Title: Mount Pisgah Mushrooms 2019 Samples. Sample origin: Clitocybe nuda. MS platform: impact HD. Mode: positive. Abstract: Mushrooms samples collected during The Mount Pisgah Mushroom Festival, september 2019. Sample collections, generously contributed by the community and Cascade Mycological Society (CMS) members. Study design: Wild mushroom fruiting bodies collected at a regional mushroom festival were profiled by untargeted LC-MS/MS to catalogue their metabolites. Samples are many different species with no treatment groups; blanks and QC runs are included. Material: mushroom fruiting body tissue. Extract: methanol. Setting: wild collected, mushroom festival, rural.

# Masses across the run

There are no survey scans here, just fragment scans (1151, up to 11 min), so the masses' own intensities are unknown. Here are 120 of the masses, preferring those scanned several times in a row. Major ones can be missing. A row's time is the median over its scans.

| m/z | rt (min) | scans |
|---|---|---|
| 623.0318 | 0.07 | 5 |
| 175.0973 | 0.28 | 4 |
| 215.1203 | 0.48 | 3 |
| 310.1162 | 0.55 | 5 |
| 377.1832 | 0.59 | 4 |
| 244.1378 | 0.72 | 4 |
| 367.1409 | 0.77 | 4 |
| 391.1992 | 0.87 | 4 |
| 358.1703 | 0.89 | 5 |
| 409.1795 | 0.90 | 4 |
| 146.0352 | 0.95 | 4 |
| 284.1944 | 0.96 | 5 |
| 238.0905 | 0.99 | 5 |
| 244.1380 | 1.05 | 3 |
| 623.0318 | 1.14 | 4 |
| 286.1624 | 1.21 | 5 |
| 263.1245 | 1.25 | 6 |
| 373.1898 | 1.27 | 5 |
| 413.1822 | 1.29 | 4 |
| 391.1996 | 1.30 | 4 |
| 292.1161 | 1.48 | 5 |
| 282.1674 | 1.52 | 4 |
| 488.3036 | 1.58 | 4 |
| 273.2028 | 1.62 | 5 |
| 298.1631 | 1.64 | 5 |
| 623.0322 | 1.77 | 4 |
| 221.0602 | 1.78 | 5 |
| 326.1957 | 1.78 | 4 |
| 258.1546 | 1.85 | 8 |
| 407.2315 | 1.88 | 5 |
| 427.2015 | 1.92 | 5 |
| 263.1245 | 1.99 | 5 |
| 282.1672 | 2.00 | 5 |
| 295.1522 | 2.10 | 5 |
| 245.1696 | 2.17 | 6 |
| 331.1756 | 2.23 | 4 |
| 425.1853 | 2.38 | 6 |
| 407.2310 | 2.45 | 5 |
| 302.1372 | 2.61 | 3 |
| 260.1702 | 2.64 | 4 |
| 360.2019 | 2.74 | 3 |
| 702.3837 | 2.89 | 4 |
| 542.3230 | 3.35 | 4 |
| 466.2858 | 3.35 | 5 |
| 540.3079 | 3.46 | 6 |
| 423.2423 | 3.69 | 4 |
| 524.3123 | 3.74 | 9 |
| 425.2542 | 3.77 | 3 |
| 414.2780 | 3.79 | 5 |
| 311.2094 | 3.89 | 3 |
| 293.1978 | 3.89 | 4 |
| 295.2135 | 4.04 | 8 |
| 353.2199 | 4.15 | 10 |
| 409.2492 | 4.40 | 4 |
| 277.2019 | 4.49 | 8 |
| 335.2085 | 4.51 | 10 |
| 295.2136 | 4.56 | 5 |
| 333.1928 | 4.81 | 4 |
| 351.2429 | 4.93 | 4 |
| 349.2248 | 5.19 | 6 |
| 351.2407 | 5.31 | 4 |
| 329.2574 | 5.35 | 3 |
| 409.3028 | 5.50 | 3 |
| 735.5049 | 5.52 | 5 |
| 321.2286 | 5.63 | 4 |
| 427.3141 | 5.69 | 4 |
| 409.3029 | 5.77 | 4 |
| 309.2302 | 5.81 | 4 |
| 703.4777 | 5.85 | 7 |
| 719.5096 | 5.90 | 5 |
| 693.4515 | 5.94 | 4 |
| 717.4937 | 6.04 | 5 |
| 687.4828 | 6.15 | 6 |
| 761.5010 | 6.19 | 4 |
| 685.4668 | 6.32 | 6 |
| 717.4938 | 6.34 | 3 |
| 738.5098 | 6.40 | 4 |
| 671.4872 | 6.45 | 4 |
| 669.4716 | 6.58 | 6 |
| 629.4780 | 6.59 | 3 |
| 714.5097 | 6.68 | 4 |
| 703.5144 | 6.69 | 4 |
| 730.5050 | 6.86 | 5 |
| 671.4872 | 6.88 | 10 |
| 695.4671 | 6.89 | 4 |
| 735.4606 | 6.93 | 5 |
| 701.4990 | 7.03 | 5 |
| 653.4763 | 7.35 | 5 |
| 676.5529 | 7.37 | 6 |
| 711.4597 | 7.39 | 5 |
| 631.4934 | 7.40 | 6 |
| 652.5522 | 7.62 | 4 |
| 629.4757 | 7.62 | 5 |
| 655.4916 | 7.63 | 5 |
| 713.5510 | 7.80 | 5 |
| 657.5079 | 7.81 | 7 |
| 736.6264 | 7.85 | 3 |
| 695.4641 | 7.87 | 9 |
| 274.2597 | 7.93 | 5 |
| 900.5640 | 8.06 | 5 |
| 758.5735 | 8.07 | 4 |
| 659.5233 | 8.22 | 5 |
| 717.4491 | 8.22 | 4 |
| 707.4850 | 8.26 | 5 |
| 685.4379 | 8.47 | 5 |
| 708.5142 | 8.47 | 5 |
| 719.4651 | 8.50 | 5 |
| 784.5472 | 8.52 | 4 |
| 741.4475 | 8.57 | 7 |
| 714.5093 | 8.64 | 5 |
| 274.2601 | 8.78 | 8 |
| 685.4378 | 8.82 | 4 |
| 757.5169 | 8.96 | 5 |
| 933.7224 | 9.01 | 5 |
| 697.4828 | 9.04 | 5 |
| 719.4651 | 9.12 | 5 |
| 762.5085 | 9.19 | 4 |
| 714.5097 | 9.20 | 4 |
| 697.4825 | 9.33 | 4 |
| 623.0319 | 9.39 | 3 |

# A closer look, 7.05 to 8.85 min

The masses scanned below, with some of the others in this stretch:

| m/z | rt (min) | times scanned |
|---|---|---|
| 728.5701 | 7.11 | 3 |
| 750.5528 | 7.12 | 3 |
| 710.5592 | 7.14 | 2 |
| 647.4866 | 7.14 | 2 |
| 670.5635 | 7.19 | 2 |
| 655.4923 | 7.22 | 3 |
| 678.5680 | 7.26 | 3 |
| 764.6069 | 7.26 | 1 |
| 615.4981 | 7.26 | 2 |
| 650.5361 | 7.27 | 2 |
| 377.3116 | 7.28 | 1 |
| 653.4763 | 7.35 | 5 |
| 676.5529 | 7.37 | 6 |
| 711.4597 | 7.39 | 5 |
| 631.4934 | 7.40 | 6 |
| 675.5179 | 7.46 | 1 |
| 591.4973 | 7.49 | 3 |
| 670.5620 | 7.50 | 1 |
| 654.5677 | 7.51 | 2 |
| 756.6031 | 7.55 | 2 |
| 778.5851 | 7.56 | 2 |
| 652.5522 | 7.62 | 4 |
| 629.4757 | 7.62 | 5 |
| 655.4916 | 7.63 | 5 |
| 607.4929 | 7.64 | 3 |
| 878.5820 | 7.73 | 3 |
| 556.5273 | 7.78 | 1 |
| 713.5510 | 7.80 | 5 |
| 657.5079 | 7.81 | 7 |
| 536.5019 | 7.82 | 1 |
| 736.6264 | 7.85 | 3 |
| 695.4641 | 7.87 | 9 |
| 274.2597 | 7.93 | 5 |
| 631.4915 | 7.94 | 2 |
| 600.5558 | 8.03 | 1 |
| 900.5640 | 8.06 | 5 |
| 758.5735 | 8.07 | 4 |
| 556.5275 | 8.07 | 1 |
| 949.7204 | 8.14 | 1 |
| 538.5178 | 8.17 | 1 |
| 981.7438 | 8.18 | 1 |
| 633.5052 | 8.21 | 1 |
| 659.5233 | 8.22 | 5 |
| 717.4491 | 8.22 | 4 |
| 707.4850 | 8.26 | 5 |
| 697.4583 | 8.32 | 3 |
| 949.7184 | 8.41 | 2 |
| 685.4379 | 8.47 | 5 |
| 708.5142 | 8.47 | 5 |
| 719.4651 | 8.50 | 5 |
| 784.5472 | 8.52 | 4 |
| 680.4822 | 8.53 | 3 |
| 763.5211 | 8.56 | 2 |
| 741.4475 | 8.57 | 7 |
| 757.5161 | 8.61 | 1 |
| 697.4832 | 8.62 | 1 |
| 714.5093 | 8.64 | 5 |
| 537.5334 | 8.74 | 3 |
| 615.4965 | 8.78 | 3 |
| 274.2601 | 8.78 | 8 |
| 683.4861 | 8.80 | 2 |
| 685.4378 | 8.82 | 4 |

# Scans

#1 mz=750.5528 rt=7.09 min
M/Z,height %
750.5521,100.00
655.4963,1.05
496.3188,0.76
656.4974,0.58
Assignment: Likely formula C41H77NO9 ([M+Na]+, ion C41H77NNaO9+). A better scan would help confirm this. Confidence 0.81.
Peaks:
- 655.4963 = C41H67O6+
- 750.5521 = precursor

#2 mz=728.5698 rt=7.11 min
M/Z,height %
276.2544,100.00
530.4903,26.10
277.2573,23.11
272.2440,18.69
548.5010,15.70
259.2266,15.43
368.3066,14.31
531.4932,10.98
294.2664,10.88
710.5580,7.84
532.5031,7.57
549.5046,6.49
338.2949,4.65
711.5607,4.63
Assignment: Comes out with scan 1, and the two masses fit one molecule, C41H77NO9, as [M+Na]+ there and [M+H]+ here. Probably HexCer 35:2;O3, C41H77NO9, as [M+H]+. A better scan would help confirm this. Confidence 0.71.
Peaks:
- 259.2266 = C15H31O3+
- 276.2544 = C15H34NO3+
- 368.3066 = C26H40O+•
- 548.5010 = C35H66NO3+ loss of C6H12O6
- 710.5580 = C41H76NO8+ loss of H2O

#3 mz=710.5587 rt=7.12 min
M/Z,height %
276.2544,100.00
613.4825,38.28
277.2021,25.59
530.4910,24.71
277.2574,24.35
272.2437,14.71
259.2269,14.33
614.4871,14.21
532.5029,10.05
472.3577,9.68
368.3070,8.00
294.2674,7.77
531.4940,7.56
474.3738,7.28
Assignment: Elutes with scan 2, and together they fit one molecule, C41H77NO9, as [M+H]+ there and [M+H-H2O]+ here. Without that clue: Probably HexCer 35:3;O2, C41H75NO8, as [M+H]+. A better scan would help confirm this. Confidence 0.74.
Peaks:
- 259.2269 = C15H31O3+
- 276.2544 = C15H34NO3+
- 277.2021 = C14H29O5+
- 532.5029 = C39H64+•
- 613.4825 = C39H65O5+

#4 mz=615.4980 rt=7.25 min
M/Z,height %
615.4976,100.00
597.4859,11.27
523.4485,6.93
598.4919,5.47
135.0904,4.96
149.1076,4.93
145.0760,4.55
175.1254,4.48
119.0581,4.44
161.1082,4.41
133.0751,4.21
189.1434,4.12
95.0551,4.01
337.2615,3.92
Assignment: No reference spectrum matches. Formula: undetermined. Mass differences fit H2O to 597.4859. By mass alone: 149.1076 C9H13N2+, 145.0760 C9H9N2+.

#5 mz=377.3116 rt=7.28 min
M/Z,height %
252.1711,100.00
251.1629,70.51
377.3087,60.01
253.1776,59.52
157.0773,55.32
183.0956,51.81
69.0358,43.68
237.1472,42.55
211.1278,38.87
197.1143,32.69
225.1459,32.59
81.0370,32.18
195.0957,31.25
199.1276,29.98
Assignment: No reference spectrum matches. Formula: undetermined.

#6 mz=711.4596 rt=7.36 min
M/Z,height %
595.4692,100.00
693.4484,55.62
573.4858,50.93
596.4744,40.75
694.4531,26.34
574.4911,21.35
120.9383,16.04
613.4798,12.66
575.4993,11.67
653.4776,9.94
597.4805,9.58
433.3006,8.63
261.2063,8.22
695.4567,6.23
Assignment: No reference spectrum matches. Formula: undetermined. Mass differences fit H2O to 693.4484, H3PO4 to 613.4798.

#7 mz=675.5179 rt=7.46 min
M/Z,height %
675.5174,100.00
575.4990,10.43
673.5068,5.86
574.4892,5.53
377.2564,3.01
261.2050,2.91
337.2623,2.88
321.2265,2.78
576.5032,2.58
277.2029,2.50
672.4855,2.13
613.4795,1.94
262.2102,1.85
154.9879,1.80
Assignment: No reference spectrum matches. Formula: undetermined.

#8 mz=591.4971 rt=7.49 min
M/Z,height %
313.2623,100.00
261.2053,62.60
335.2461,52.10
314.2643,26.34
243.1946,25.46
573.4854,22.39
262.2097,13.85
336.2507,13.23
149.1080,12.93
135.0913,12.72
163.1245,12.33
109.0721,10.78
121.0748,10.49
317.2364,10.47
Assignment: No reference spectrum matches. Formula: undetermined. Mass differences fit H2O to 573.4854. By mass alone: 135.0913 C8H11N2+.

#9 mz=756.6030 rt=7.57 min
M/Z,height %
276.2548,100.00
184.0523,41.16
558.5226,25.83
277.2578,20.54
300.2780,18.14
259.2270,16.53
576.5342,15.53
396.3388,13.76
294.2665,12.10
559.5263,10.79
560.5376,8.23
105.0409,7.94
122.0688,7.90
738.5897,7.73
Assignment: Probably HexCer 37:2;O3, C43H81NO9, as [M+H]+. A better scan would help confirm this. Confidence 0.74.
Peaks:
- 184.0523 = C12H8O2+•
- 259.2270 = C15H31O3+
- 276.2548 = C15H34NO3+
- 396.3388 = C28H44O+•
- 558.5226 = C37H68NO2+ loss of C6H14O7
- 560.5376 = C37H70NO2+ loss of C6H12O7
- 576.5342 = C37H70NO3+ loss of C6H12O6
- 738.5897 = C43H80NO8+ loss of H2O

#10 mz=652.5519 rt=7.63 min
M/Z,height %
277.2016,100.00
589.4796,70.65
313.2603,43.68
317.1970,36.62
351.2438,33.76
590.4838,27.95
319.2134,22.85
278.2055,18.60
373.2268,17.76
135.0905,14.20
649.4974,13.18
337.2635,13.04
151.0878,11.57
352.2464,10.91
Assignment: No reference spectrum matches. Formula: undetermined.

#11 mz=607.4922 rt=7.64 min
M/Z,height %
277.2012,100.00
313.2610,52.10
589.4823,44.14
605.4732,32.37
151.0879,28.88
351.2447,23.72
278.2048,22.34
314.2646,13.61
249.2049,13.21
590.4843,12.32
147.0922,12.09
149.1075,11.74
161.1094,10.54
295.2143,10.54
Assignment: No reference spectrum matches. Formula: undetermined. Mass differences fit H2O to 589.4823. By mass alone: 149.1075 C9H13N2+.

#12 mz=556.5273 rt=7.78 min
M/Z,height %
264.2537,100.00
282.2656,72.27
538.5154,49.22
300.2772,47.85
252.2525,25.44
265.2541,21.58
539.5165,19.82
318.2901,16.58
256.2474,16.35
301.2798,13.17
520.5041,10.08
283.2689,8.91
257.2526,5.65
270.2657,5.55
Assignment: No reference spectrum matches. Formula: undetermined. Mass differences fit H2O to 538.5154, 2 H2O to 520.5041.

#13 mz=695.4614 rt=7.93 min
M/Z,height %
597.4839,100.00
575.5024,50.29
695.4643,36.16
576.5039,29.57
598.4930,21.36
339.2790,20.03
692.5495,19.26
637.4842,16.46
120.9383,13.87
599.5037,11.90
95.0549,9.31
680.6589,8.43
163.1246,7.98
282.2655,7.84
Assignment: Probably PA 34:2, C37H69O8P, as [M+Na]+. Confidence 0.74.
Peaks:
- 575.5024 = C35H68NaO4+ loss of C2HO4P
- 597.4839 = C37H66NaO4+ loss of H3PO4
- 598.4930 = C37H67NaO4+•
- 599.5037 = C37H68NaO4+ loss of HO4P
- 695.4643 = precursor

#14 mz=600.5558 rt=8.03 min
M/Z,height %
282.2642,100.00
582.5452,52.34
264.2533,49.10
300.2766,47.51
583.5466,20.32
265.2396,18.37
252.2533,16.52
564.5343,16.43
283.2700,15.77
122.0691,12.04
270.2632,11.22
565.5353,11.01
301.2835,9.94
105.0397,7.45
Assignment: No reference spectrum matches. Formula: undetermined. Mass differences fit H2O to 582.5452, 2 H2O to 564.5343.

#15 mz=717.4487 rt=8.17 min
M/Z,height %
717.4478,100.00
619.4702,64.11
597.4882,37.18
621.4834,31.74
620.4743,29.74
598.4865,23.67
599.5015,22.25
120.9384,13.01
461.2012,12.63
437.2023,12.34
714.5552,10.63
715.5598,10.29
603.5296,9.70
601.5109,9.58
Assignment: Probably PA 36:5, C39H67O8P, as [M+Na]+.

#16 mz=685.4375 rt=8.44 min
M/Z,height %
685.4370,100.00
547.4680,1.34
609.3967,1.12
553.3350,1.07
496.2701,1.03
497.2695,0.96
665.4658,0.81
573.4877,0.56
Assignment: Best ion formula, uncertain: C42H63NaO4P+. Another ion of the same compound would help confirm this.

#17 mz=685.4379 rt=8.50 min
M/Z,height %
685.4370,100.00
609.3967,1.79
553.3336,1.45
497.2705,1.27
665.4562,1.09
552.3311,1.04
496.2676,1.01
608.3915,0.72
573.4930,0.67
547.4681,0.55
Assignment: Best ion formula, uncertain: C42H63NaO4P+. Another ion of the same compound would help confirm this.

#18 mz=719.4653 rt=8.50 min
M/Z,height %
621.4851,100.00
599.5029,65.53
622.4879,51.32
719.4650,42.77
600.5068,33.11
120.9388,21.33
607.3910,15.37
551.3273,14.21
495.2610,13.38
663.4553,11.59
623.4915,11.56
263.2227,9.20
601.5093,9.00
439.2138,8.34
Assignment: Best ion formula, uncertain: C39H69NaO8P+. Confidence 0.51.
Peaks:
- 263.2227 = C14H31O4+
- 599.5029 = C37H68NaO4+ loss of C2HO4P
- 621.4851 = C39H66NaO4+ loss of H3PO4
- 719.4650 = precursor

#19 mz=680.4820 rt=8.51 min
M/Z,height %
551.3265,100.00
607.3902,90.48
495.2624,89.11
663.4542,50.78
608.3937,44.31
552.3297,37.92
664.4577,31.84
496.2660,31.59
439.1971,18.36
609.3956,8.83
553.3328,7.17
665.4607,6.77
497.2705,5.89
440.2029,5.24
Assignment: [M+NH4]+ of C42H63O4P, probably Tris(2,4-di-tert-butylphenyl)phosphate, CC(C)(C)c1ccc(OP(=O)(Oc2ccc(C(C)(C)C)cc2C(C)(C)C)Oc2ccc(C(C)(C)C)cc2C(C)(C)C)c(C(C)(C)C)c1.

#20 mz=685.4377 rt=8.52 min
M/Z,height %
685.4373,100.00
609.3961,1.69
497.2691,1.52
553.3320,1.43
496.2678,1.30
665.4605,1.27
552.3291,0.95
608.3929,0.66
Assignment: Comes out with scan 19, and the two masses fit one molecule, C42H63O4P, as [M+NH4]+ there and [M+Na]+ here. So this ion is probably C42H63NaO4P+.

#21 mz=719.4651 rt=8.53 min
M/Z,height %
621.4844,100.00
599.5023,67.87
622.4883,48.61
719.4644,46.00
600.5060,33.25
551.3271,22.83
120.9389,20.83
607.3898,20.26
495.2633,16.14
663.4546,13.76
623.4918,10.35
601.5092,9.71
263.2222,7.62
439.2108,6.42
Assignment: Best ion formula, uncertain: C39H69NaO8P+. Confidence 0.51.
Peaks:
- 263.2222 = C14H31O4+
- 599.5023 = C37H68NaO4+ loss of C2HO4P
- 621.4844 = C39H66NaO4+ loss of H3PO4
- 719.4644 = precursor

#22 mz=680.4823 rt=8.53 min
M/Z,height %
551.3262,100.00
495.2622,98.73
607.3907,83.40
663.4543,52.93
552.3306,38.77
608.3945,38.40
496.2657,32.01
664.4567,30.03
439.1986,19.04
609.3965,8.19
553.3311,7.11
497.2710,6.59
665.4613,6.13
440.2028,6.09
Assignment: [M+NH4]+ of C42H63O4P, probably Tris(2,4-di-tert-butylphenyl)phosphate, CC(C)(C)c1ccc(OP(=O)(Oc2ccc(C(C)(C)C)cc2C(C)(C)C)Oc2ccc(C(C)(C)C)cc2C(C)(C)C)c(C(C)(C)C)c1.

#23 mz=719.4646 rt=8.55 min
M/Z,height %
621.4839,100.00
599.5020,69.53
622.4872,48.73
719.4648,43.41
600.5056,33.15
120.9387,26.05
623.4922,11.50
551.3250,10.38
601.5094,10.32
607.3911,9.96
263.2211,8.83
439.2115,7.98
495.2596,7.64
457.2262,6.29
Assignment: Tentatively the lipid PA 36:4 (C39H69O8P, [M+Na]+). Confidence 0.51.
Peaks:
- 263.2211 = C14H31O4+
- 599.5020 = C37H68NaO4+ loss of C2HO4P
- 621.4839 = C39H66NaO4+ loss of H3PO4
- 719.4648 = precursor

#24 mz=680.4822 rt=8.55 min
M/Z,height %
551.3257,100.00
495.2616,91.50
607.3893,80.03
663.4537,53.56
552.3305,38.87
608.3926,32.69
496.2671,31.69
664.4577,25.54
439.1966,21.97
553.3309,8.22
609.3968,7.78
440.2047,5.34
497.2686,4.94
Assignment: [M+NH4]+ of C42H63O4P, probably Tris(2,4-di-tert-butylphenyl)phosphate, CC(C)(C)c1ccc(OP(=O)(Oc2ccc(C(C)(C)C)cc2C(C)(C)C)Oc2ccc(C(C)(C)C)cc2C(C)(C)C)c(C(C)(C)C)c1.

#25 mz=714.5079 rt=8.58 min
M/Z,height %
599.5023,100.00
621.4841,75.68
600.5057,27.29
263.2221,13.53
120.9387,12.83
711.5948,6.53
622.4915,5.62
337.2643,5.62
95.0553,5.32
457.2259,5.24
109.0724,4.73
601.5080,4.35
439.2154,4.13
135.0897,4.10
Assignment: Best ion formula, uncertain: C39H73NO8P+. Another ion of the same compound would help confirm this. Confidence 0.81.
Peaks:
- 263.2221 = C14H31O4+
- 621.4841 = C34H70O7P+ loss of C5H3NO

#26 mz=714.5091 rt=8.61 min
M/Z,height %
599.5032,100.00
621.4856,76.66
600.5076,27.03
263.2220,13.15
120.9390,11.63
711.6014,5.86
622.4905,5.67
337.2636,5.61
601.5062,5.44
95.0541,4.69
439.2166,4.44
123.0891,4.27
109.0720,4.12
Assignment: Best ion formula, uncertain: C39H73NO8P+. Another ion of the same compound would help confirm this. Confidence 0.81.
Peaks:
- 263.2220 = C14H31O4+
- 621.4856 = C34H70O7P+ loss of C5H3NO

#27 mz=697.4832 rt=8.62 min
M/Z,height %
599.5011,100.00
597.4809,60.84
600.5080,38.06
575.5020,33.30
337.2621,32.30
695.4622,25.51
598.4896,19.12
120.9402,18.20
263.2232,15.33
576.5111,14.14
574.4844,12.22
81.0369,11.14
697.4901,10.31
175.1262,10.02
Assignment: Likely formula C39H69O8P ([M+H]+, ion C39H70O8P+). Confidence 0.91. Likely class: Glycerophospholipids.
Peaks:
- 575.5020 = C37H67O4+ loss of C2H3O4P
- 576.5111 = C37H68O4+•
- 599.5011 = C39H67O4+ loss of H3PO4
- 600.5080 = C39H68O4+•

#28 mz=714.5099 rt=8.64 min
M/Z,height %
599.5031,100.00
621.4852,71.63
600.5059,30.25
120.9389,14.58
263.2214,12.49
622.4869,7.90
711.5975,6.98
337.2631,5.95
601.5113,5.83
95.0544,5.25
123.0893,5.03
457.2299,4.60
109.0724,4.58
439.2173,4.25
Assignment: Comes out with scan 27, and the two masses fit one molecule, C39H69O8P, as [M+H]+ there and [M+NH4]+ here. That would make the ion C39H73NO8P+.
Peaks:
- 263.2214 = C14H31O4+
- 621.4852 = C34H70O7P+ loss of C5H3NO

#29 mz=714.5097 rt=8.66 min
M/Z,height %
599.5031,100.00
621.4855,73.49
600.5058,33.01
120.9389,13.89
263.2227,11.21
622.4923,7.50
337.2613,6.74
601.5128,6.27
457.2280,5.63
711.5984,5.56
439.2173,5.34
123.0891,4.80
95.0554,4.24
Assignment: Comes out with scan 27, and the two masses fit one molecule, C39H69O8P, as [M+H]+ there and [M+NH4]+ here. The ion is then C39H73NO8P+.
Peaks:
- 263.2227 = C14H31O4+
- 621.4855 = C34H70O7P+ loss of C5H3NO

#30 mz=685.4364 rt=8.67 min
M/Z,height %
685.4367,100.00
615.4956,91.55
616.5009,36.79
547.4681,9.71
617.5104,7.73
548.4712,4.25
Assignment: Best ion formula, uncertain: C42H63NaO4P+. Another ion of the same compound would help confirm this. Some main peaks are unassigned, so the spectrum may be mixed.

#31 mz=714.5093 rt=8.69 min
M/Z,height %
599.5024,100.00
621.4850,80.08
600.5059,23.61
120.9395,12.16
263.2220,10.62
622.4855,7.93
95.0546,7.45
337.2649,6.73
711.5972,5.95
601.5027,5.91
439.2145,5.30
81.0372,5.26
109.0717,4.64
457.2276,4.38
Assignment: Appears at about the same time as scan 27, and together they fit one molecule, C39H69O8P, as [M+H]+ there and [M+NH4]+ here. The ion is then C39H73NO8P+.
Peaks:
- 263.2220 = C14H31O4+
- 621.4850 = C34H70O7P+ loss of C5H3NO

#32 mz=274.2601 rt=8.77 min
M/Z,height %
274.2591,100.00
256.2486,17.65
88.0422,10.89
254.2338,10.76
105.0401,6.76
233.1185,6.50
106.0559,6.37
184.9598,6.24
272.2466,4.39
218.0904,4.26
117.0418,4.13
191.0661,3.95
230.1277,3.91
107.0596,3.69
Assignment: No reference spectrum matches. Formula: undetermined. Mass differences fit H2O to 256.2486.

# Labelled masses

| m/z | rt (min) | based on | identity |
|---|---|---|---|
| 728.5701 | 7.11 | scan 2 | likely HexCer 35:2;O3, C41H77NO9 [M+H]+ |
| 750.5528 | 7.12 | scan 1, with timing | probably [M+Na]+ of the molecule that gives 728.5701 (likely HexCer 35:2;O3) |
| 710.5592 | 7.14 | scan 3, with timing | likely HexCer 35:3;O2, C41H75NO8 [M+H]+, though it may just be [M+H-H2O]+ of the molecule that gives 728.5701 (likely HexCer 35:2;O3) |
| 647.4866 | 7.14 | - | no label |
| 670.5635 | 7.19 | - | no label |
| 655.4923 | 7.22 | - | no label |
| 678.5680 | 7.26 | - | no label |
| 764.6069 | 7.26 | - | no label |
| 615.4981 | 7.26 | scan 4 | no label |
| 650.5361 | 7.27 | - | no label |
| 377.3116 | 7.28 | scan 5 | no label |
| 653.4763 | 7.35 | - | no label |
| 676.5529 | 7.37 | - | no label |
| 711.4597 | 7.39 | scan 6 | no label |
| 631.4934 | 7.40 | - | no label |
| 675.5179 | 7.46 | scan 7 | no label |
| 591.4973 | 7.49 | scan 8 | no label |
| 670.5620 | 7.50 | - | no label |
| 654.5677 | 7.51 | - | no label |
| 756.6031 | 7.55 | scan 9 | likely HexCer 37:2;O3, C43H81NO9 [M+H]+ |
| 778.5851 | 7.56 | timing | probably [M+Na]+ of the molecule that gives 756.6031 (likely HexCer 37:2;O3) |
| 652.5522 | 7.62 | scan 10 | no label |
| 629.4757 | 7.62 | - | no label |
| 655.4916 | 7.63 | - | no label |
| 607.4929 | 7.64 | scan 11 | no label |
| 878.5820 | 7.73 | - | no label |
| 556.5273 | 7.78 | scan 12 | no label |
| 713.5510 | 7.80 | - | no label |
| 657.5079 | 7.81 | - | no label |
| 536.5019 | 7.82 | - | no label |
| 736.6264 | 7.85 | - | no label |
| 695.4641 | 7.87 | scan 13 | likely PA 34:2, C37H69O8P [M+Na]+ |
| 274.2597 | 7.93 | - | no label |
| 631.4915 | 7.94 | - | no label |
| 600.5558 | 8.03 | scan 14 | no label |
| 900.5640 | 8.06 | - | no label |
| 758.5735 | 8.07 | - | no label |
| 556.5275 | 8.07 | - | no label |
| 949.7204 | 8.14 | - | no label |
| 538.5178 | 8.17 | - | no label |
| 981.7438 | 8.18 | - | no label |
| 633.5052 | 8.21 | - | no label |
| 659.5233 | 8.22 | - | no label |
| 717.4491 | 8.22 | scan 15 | likely PA 36:5, C39H67O8P [M+Na]+ |
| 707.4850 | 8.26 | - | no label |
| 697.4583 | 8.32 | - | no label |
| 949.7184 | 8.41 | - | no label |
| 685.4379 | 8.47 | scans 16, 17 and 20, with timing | probably [M+Na]+ of the molecule that gives 680.4822 (likely Tris(2,4-di-tert-butylphenyl)phosphate), usually a lab contaminant |
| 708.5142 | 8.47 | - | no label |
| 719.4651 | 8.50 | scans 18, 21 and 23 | tentatively PA 36:4, C39H69O8P [M+Na]+ |
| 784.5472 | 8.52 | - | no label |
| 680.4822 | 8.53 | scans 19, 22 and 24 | likely Tris(2,4-di-tert-butylphenyl)phosphate, C42H63O4P [M+NH4]+, usually a lab contaminant |
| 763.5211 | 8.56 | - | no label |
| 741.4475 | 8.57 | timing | probably [M+2Na-H]+ of the molecule that gives 719.4651 (tentatively PA 36:4) |
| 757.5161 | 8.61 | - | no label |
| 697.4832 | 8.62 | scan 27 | probably C39H69O8P [M+H]+ |
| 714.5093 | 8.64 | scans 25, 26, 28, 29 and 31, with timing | probably [M+NH4]+ of the molecule that gives 697.4832 (C39H69O8P) |
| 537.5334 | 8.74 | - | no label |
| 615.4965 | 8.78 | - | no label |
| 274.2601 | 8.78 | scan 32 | no label |
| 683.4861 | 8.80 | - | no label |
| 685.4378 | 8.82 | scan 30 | tentatively C42H63NaO4P+ (the spectrum may be mixed) |

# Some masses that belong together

- At 7.11 min, 2 masses probably come from one molecule, likely HexCer 35:2;O3 (C41H77NO9): 728.5701 [M+H]+ and 750.5528 [M+Na]+.
- At 7.55 min, 2 masses probably come from one molecule, likely HexCer 37:2;O3 (C43H81NO9): 756.6031 [M+H]+ and 778.5851 [M+Na]+.
- At 8.50 min, 2 masses probably come from one molecule, tentatively PA 36:4 (C39H69O8P): 719.4651 [M+Na]+ and 741.4475 [M+2Na-H]+.
- At 8.53 min, 2 masses probably come from one molecule, likely Tris(2,4-di-tert-butylphenyl)phosphate (C42H63O4P), usually a lab contaminant: 680.4822 [M+NH4]+ and 685.4379 [M+Na]+.
- At 8.62 min, 2 masses probably come from one molecule, C39H69O8P: 697.4832 [M+H]+ and 714.5093 [M+NH4]+.